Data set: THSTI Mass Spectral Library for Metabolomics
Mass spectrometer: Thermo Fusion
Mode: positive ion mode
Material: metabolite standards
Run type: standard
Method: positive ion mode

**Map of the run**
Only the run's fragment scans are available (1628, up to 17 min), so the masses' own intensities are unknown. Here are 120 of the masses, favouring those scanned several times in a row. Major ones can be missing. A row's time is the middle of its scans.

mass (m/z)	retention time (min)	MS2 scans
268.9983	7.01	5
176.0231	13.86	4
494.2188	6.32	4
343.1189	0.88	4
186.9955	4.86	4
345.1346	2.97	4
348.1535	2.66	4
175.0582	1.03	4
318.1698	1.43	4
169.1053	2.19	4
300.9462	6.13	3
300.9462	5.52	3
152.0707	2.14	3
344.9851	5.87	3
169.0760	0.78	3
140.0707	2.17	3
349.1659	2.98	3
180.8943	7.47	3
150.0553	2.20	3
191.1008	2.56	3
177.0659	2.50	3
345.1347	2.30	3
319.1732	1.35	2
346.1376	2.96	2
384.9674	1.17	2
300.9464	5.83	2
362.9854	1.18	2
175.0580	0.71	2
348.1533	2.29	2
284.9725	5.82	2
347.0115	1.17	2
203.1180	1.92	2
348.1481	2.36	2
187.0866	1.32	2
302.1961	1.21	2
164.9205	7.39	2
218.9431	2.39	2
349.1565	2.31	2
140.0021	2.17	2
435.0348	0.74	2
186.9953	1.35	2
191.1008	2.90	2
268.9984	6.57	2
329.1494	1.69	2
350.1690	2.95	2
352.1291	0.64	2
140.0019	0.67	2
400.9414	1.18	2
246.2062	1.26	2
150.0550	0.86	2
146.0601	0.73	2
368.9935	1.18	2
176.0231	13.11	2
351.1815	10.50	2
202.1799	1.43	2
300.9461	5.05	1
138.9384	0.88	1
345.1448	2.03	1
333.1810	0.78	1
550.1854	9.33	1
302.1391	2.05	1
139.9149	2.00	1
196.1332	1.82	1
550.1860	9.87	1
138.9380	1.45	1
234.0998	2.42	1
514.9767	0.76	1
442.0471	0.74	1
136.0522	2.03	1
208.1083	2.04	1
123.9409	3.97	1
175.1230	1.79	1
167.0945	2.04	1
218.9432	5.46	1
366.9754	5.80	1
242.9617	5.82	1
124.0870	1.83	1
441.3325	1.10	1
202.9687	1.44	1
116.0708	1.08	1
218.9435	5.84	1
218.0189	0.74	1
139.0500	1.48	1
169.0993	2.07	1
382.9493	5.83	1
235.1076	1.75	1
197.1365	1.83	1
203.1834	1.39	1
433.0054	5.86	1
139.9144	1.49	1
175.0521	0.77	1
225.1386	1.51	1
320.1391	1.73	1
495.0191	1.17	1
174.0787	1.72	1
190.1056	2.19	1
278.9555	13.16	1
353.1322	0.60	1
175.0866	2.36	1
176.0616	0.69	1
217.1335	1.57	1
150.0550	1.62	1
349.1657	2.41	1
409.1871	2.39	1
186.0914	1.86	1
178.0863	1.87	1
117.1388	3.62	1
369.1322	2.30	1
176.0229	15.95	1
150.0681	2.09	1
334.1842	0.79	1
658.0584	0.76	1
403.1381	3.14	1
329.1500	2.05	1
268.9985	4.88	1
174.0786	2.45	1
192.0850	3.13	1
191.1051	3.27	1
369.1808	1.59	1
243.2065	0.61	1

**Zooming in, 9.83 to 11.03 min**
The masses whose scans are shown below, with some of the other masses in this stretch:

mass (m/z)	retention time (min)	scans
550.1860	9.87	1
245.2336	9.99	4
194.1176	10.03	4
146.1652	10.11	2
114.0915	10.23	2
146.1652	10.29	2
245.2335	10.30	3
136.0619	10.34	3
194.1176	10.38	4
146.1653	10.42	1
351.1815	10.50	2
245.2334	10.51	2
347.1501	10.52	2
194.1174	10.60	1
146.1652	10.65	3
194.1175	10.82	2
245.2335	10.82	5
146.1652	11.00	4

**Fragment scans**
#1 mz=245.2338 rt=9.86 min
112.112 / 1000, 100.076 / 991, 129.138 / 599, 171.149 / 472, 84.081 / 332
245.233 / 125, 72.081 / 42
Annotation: Putatively N1-acetylspermine (C12H28N4O, [M+H]+): CC(=O)NCCCNCCCCNCCCN Regioisomers cannot be ruled out by MS2.
Annotated peaks:
  84.081 = C5H10N+
  100.076 = C5H10NO+ (*CCCNC(C)=O)
  112.112 = C7H14N+
  129.138 = C7H17N2+ (*CCCCNCCCN)
  171.149 = C9H19N2O+ (*CCCCNCCCNC(C)=O)
  245.233 = C12H29N4O+ precursor

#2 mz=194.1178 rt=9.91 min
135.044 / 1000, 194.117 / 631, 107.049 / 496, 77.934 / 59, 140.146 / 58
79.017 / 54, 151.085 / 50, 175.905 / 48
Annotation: Composition C11H16NO2+; not identified further.
Annotated peaks:
  107.049 = C7H7O+ loss of C4H9NO
  135.044 = C8H7O2+ loss of C3H9N
  194.117 = C11H16NO2+ precursor

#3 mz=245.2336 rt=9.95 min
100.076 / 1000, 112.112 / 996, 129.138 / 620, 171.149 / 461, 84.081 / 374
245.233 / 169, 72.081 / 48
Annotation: C12H28N4O, seen as [M+H]+. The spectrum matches N1-acetylspermine, CC(=O)NCCCNCCCCNCCCN (MSI level 2).
Annotated peaks:
  84.081 = C5H10N+
  100.076 = C5H10NO+ (*CCCNC(C)=O)
  112.112 = C7H14N+
  129.138 = C7H17N2+ (*CCCCNCCCN)
  171.149 = C9H19N2O+ (*CCCCNCCCNC(C)=O)
  245.233 = C12H29N4O+ precursor

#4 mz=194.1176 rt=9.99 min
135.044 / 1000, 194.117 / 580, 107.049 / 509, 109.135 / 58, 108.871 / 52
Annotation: Composition C11H16NO2+; not identified further.
Annotated peaks:
  107.049 = C7H7O+ loss of C4H9NO
  135.044 = C8H7O2+ loss of C3H9N
  194.117 = C11H16NO2+ precursor

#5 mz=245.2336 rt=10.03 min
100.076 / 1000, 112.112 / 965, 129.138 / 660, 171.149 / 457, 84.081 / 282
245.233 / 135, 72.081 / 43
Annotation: [M+H]+ of N1-acetylspermine (C12H28N4O); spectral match. C(CN)CNCCCCNCCCNC(C)=O A positional isomer or stereoisomer could give the same spectrum.
Annotated peaks:
  84.081 = C5H10N+
  100.076 = C5H10NO+ (*CCCNC(C)=O)
  112.112 = C7H14N+
  129.138 = C7H17N2+ (*CCCCNCCCN)
  171.149 = C9H19N2O+ (*CCCCNCCCNC(C)=O)
  245.233 = C12H29N4O+ precursor

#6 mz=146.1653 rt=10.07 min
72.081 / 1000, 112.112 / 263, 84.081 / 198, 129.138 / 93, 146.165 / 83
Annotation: [M+H]+, C7H19N3, C(CCCN)NCCCN, spermidine [level 2].
Annotated peaks:
  72.081 = C4H10N+ (*CCCCN)
  129.138 = C7H17N2+ loss of NH3
  146.165 = C7H20N3+ precursor

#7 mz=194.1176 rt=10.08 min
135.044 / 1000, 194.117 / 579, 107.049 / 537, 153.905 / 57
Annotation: Composition C11H16NO2+; not identified further.
Annotated peaks:
  107.049 = C7H7O+ loss of C4H9NO
  135.044 = C8H7O2+ loss of C3H9N
  194.117 = C11H16NO2+ precursor

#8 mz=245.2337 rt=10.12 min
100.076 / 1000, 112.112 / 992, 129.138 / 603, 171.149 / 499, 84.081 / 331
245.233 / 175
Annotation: Neutral formula C12H28N4O ([M+H]+); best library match N1-acetylspermine, SMILES CC(=O)NCCCNCCCCNCCCN. Regioisomers cannot be ruled out by MS2.
Annotated peaks:
  84.081 = C5H10N+
  100.076 = C5H10NO+ (*CCCNC(C)=O)
  112.112 = C7H14N+
  129.138 = C7H17N2+ (*CCCCNCCCN)
  171.149 = C9H19N2O+ (*CCCCNCCCNC(C)=O)
  245.233 = C12H29N4O+ precursor

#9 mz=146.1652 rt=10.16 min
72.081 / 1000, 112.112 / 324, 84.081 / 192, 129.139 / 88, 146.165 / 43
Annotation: Putatively spermidine (C7H19N3, [M+H]+): NCCCCNCCCN Stereochemistry is not determined.
Annotated peaks:
  72.081 = C4H10N+ (*CCCCN)
  129.139 = C7H17N2+ loss of NH3
  146.165 = C7H20N3+ precursor

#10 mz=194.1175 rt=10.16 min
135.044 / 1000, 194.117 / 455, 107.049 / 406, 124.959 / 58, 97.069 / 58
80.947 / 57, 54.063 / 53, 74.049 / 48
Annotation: Composition C11H16NO2+; not identified further.
Annotated peaks:
  107.049 = C7H7O+ loss of C4H9NO
  135.044 = C8H7O2+ loss of C3H9N
  194.117 = C11H16NO2+ precursor

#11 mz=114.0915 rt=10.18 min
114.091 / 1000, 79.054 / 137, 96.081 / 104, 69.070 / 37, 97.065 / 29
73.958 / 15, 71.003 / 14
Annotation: Composition C6H12NO+; not identified further.
Annotated peaks:
  69.070 = C5H9+ loss of CH3NO
  79.054 = C6H7+ loss of H2O + NH3
  96.081 = C6H10N+ loss of H2O
  97.065 = C6H9O+ loss of NH3
  114.091 = C6H12NO+ precursor

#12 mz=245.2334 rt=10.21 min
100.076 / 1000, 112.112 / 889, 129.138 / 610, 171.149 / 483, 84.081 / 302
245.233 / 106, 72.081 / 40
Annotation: C12H28N4O, seen as [M+H]+. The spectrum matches N1-acetylspermine, CC(=O)NCCCNCCCCNCCCN (MSI level 2).
Annotated peaks:
  84.081 = C5H10N+
  100.076 = C5H10NO+ (*CCCNC(C)=O)
  112.112 = C7H14N+
  129.138 = C7H17N2+ (*CCCCNCCCN)
  171.149 = C9H19N2O+ (*CCCCNCCCNC(C)=O)
  245.233 = C12H29N4O+ precursor

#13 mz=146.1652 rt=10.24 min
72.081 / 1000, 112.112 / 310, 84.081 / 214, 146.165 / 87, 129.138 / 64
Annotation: [M+H]+, C7H19N3, NCCCCNCCCN, spermidine [level 2] Isomers are not excluded.
Annotated peaks:
  72.081 = C4H10N+ (*CCCCN)
  129.138 = C7H17N2+ loss of NH3
  146.165 = C7H20N3+ precursor

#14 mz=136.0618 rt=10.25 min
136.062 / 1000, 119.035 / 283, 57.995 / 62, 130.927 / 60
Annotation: Composition C5H6N5+; not identified further.
Annotated peaks:
  119.035 = C5H3N4+ loss of NH3
  136.062 = C5H6N5+ precursor

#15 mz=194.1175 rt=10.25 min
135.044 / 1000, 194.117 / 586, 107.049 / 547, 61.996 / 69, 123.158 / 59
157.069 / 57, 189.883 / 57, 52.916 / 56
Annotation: Composition C11H16NO2+; not identified further.
Annotated peaks:
  107.049 = C7H7O+ loss of C4H9NO
  135.044 = C8H7O2+ loss of C3H9N
  194.117 = C11H16NO2+ precursor

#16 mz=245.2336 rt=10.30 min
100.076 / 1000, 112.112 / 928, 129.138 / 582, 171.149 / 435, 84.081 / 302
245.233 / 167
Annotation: Neutral formula C12H28N4O ([M+H]+); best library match N1-acetylspermine, SMILES CC(=O)NCCCNCCCCNCCCN. No standard was run, so an isomer is possible.
Annotated peaks:
  84.081 = C5H10N+
  100.076 = C5H10NO+ (*CCCNC(C)=O)
  112.112 = C7H14N+
  129.138 = C7H17N2+ (*CCCCNCCCN)
  171.149 = C9H19N2O+ (*CCCCNCCCNC(C)=O)
  245.233 = C12H29N4O+ precursor

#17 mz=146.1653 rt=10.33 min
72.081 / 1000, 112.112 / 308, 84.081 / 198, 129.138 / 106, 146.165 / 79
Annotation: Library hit: spermidine; C7H19N3; [M+H]+; NCCCCNCCCN.
Annotated peaks:
  72.081 = C4H10N+ (*CCCCN)
  129.138 = C7H17N2+ loss of NH3
  146.165 = C7H20N3+ precursor

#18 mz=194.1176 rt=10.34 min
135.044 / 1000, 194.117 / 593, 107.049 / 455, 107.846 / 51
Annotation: Composition C11H16NO2+; not identified further.
Annotated peaks:
  107.049 = C7H7O+ loss of C4H9NO
  135.044 = C8H7O2+ loss of C3H9N
  194.117 = C11H16NO2+ precursor

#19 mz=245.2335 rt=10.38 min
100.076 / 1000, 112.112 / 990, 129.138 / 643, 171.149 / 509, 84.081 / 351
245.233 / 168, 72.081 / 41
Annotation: [M+H]+ of N1-acetylspermine (C12H28N4O); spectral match. CC(=O)NCCCNCCCCNCCCN.
Annotated peaks:
  84.081 = C5H10N+
  100.076 = C5H10NO+ (*CCCNC(C)=O)
  112.112 = C7H14N+
  129.138 = C7H17N2+ (*CCCCNCCCN)
  171.149 = C9H19N2O+ (*CCCCNCCCNC(C)=O)
  245.233 = C12H29N4O+ precursor

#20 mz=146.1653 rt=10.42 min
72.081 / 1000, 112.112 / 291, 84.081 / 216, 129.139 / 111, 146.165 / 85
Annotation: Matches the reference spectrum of spermidine. Formula C7H19N3, ion [M+H]+, structure NCCCCNCCCN. A positional isomer or stereoisomer could give the same spectrum.
Annotated peaks:
  72.081 = C4H10N+ (*CCCCN)
  129.139 = C7H17N2+ loss of NH3
  146.165 = C7H20N3+ precursor

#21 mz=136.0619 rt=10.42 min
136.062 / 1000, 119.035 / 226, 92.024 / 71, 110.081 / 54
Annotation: Composition C5H6N5+; not identified further.
Annotated peaks:
  92.024 = C4H2N3+ loss of CH4N2
  119.035 = C5H3N4+ loss of NH3
  136.062 = C5H6N5+ precursor

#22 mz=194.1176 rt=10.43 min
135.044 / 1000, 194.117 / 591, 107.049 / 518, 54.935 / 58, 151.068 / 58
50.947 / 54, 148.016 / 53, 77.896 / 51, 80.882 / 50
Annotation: Composition C11H16NO2+; not identified further.
Annotated peaks:
  107.049 = C7H7O+ loss of C4H9NO
  135.044 = C8H7O2+ loss of C3H9N
  194.117 = C11H16NO2+ precursor

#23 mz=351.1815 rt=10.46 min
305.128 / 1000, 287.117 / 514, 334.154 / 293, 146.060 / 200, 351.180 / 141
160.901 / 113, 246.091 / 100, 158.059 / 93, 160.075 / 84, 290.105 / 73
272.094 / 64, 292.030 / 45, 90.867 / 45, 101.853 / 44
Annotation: Likely formula C20H22N4O2 ([M+H]+, ion C20H23N4O2+).
Ranked candidates for C20H22N4O2 [M+H]+:
  NCCc1c[nH]c2ccc(O)c(-c3c(O)ccc4[nH]cc(CCN)c34)c12, p=18%
  NCCc1cn(-c2c(O)ccc3[nH]cc(CCN)c23)c2ccc(O)cc12, p=8%
  NCCc1c(-c2c(O)ccc3[nH]cc(CCN)c23)[nH]c2ccc(O)cc12, p=6%
  other, p=68%
Annotated peaks:
  146.060 = C9H8NO+
  158.059 = C10H8NO+
  160.075 = C10H10NO+
  246.091 = C17H12NO+
  287.117 = C19H15N2O+
  305.128 = C19H17N2O2+ loss of CH6N2
  334.154 = C20H20N3O2+ loss of NH3
  351.180 = C20H23N4O2+ precursor

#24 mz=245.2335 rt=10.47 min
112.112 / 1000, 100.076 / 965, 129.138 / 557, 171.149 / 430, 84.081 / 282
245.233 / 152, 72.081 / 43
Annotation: Level 2: N1-acetylspermine | C12H28N4O | [M+H]+ | CC(=O)NCCCNCCCCNCCCN A positional isomer or stereoisomer could give the same spectrum.
Annotated peaks:
  84.081 = C5H10N+
  100.076 = C5H10NO+ (*CCCNC(C)=O)
  112.112 = C7H14N+
  129.138 = C7H17N2+ (*CCCCNCCCN)
  171.149 = C9H19N2O+ (*CCCCNCCCNC(C)=O)
  245.233 = C12H29N4O+ precursor

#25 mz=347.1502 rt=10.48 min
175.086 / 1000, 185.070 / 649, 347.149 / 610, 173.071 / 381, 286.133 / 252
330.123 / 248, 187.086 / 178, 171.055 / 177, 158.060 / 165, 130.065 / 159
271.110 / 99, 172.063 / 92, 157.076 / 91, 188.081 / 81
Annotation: Composition C20H19N4O2+; not identified further.
Annotated peaks:
  130.065 = C9H8N+
  157.076 = C10H9N2+
  158.060 = C10H8NO+
  171.055 = C10H7N2O+
  173.071 = C10H9N2O+
  175.086 = C10H11N2O+
  185.070 = C11H9N2O+
  187.086 = C11H11N2O+
  188.081 = C10H10N3O+
  286.133 = C19H16N3+ loss of CH3NO2
  330.123 = C20H16N3O2+ loss of NH3
  347.149 = C20H19N4O2+ precursor

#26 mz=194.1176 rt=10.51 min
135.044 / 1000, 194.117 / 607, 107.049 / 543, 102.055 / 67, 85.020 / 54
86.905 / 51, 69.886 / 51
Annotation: Composition C11H16NO2+; not identified further.
Annotated peaks:
  102.055 = C4H8NO2+ loss of C7H8
  107.049 = C7H7O+ loss of C4H9NO
  135.044 = C8H7O2+ loss of C3H9N
  194.117 = C11H16NO2+ precursor

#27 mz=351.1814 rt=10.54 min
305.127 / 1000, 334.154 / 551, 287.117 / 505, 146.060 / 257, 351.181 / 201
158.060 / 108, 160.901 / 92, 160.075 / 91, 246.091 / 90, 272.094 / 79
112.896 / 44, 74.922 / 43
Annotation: Likely formula C20H22N4O2 ([M+H]+, ion C20H23N4O2+).
Ranked candidates for C20H22N4O2 [M+H]+:
  NCCc1c[nH]c2ccc(O)c(-c3c(O)ccc4[nH]cc(CCN)c34)c12, p=18%
  NCCc1cn(-c2c(O)ccc3[nH]cc(CCN)c23)c2ccc(O)cc12, p=8%
  NCCc1c(-c2c(O)ccc3[nH]cc(CCN)c23)[nH]c2ccc(O)cc12, p=6%
  other, p=68%
Annotated peaks:
  146.060 = C9H8NO+
  158.060 = C10H8NO+
  160.075 = C10H10NO+
  246.091 = C17H12NO+
  287.117 = C19H15N2O+
  305.127 = C19H17N2O2+ loss of CH6N2
  334.154 = C20H20N3O2+ loss of NH3
  351.181 = C20H23N4O2+ precursor

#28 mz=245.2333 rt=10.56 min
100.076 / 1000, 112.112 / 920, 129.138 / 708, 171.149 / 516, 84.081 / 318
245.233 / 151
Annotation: N1-acetylspermine, C12H28N4O, [M+H]+, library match (level 2). SMILES CC(=O)NCCCNCCCCNCCCN Isomers are not excluded.
Annotated peaks:
  84.081 = C5H10N+
  100.076 = C5H10NO+ (*CCCNC(C)=O)
  112.112 = C7H14N+
  129.138 = C7H17N2+ (*CCCCNCCCN)
  171.149 = C9H19N2O+ (*CCCCNCCCNC(C)=O)
  245.233 = C12H29N4O+ precursor

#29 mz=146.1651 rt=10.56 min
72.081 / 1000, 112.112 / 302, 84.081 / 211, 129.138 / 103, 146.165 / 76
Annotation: Neutral formula C7H19N3 ([M+H]+); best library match spermidine, SMILES NCCCCNCCCN. A positional isomer or stereoisomer could give the same spectrum.
Annotated peaks:
  72.081 = C4H10N+ (*CCCCN)
  129.138 = C7H17N2+ loss of NH3
  146.165 = C7H20N3+ precursor

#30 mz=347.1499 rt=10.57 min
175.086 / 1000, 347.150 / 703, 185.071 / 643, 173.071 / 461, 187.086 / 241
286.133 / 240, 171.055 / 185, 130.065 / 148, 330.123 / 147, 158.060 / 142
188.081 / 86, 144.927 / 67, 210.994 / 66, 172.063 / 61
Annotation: Composition C20H19N4O2+; not identified further.
Annotated peaks:
  130.065 = C9H8N+
  158.060 = C10H8NO+
  171.055 = C10H7N2O+
  173.071 = C10H9N2O+
  175.086 = C10H11N2O+
  185.071 = C11H9N2O+
  187.086 = C11H11N2O+
  188.081 = C10H10N3O+
  286.133 = C19H16N3+ loss of CH3NO2
  330.123 = C20H16N3O2+ loss of NH3
  347.150 = C20H19N4O2+ precursor

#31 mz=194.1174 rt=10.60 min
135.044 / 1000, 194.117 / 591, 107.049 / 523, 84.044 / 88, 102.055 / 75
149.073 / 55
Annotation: Composition C11H16NO2+; not identified further.
Annotated peaks:
  84.044 = C4H6NO+
  102.055 = C4H8NO2+ loss of C7H8
  107.049 = C7H7O+ loss of C4H9NO
  135.044 = C8H7O2+ loss of C3H9N
  194.117 = C11H16NO2+ precursor

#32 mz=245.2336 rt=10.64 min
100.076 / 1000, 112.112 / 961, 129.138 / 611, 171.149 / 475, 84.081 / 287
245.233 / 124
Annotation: Level 2: N1-acetylspermine | C12H28N4O | [M+H]+ | CC(=O)NCCCNCCCCNCCCN A positional isomer or stereoisomer could give the same spectrum.
Annotated peaks:
  84.081 = C5H10N+
  100.076 = C5H10NO+ (*CCCNC(C)=O)
  112.112 = C7H14N+
  129.138 = C7H17N2+ (*CCCCNCCCN)
  171.149 = C9H19N2O+ (*CCCCNCCCNC(C)=O)
  245.233 = C12H29N4O+ precursor

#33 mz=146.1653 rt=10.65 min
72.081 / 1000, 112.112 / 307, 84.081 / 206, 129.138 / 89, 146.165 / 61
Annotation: Neutral formula C7H19N3 ([M+H]+); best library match spermidine, SMILES NCCCCNCCCN. A positional isomer or stereoisomer could give the same spectrum.
Annotated peaks:
  72.081 = C4H10N+ (*CCCCN)
  129.138 = C7H17N2+ loss of NH3
  146.165 = C7H20N3+ precursor

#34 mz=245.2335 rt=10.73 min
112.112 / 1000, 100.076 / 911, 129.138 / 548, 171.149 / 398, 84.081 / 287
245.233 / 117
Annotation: [M+H]+ of N1-acetylspermine (C12H28N4O); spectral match. CC(=O)NCCCNCCCCNCCCN.
Annotated peaks:
  84.081 = C5H10N+
  100.076 = C5H10NO+ (*CCCNC(C)=O)
  112.112 = C7H14N+
  129.138 = C7H17N2+ (*CCCCNCCCN)
  171.149 = C9H19N2O+ (*CCCCNCCCNC(C)=O)
  245.233 = C12H29N4O+ precursor

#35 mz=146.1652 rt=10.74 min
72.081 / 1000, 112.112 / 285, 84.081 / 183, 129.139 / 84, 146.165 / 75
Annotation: Putatively spermidine (C7H19N3, [M+H]+): NCCCCNCCCN.
Annotated peaks:
  72.081 = C4H10N+ (*CCCCN)
  129.139 = C7H17N2+ loss of NH3
  146.165 = C7H20N3+ precursor

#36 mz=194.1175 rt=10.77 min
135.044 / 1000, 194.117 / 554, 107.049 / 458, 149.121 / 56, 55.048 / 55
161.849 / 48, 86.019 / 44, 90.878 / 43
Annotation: Composition C11H16NO2+; not identified further.
Annotated peaks:
  107.049 = C7H7O+ loss of C4H9NO
  135.044 = C8H7O2+ loss of C3H9N
  194.117 = C11H16NO2+ precursor

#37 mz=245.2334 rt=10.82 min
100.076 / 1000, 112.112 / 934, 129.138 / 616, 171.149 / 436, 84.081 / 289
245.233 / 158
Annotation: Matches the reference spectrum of N1-acetylspermine. Formula C12H28N4O, ion [M+H]+, structure CC(=O)NCCCNCCCCNCCCN.
Annotated peaks:
  84.081 = C5H10N+
  100.076 = C5H10NO+ (*CCCNC(C)=O)
  112.112 = C7H14N+
  129.138 = C7H17N2+ (*CCCCNCCCN)
  171.149 = C9H19N2O+ (*CCCCNCCCNC(C)=O)
  245.233 = C12H29N4O+ precursor

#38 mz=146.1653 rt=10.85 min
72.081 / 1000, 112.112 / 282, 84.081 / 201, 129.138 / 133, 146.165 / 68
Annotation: [M+H]+, C7H19N3, NCCCCNCCCN, spermidine [level 2].
Annotated peaks:
  72.081 = C4H10N+ (*CCCCN)
  129.138 = C7H17N2+ loss of NH3
  146.165 = C7H20N3+ precursor

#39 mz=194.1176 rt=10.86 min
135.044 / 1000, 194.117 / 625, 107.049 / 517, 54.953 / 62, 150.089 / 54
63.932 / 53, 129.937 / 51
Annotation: Composition C11H16NO2+; not identified further.
Annotated peaks:
  107.049 = C7H7O+ loss of C4H9NO
  135.044 = C8H7O2+ loss of C3H9N
  194.117 = C11H16NO2+ precursor

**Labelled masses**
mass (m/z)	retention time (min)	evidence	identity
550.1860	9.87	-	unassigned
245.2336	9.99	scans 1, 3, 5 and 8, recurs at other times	putatively N1-acetylspermine, C12H28N4O [M+H]+ (perhaps background, or a peak's tail)
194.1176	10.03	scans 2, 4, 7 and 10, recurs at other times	C11H16NO2+ (perhaps background, or a peak's tail)
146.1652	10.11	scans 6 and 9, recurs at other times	putatively spermidine, C7H19N3 [M+H]+ (perhaps background, or a peak's tail)
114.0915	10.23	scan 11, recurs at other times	C6H12NO+ (perhaps background, or a peak's tail)
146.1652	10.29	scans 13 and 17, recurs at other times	putatively spermidine, C7H19N3 [M+H]+ (perhaps background, or a peak's tail)
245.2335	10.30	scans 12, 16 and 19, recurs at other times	putatively N1-acetylspermine, C12H28N4O [M+H]+ (perhaps background, or a peak's tail)
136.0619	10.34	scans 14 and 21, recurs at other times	C5H6N5+ (perhaps background, or a peak's tail)
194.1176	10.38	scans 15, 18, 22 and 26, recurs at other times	C11H16NO2+ (perhaps background, or a peak's tail)
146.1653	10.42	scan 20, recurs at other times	putatively spermidine, C7H19N3 [M+H]+ (perhaps background, or a peak's tail)
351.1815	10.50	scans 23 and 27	probably C20H22N4O2 [M+H]+
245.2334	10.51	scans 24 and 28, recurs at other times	putatively N1-acetylspermine, C12H28N4O [M+H]+ (perhaps background, or a peak's tail)
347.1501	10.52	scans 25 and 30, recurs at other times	C20H19N4O2+ (perhaps background, or a peak's tail)
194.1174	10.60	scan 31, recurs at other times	C11H16NO2+ (perhaps background, or a peak's tail)
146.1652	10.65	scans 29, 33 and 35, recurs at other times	putatively spermidine, C7H19N3 [M+H]+ (perhaps background, or a peak's tail)
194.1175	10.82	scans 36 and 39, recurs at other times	C11H16NO2+ (perhaps background, or a peak's tail)
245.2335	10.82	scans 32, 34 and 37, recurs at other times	putatively N1-acetylspermine, C12H28N4O [M+H]+ (perhaps background, or a peak's tail)
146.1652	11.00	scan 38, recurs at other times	putatively spermidine, C7H19N3 [M+H]+ (perhaps background, or a peak's tail)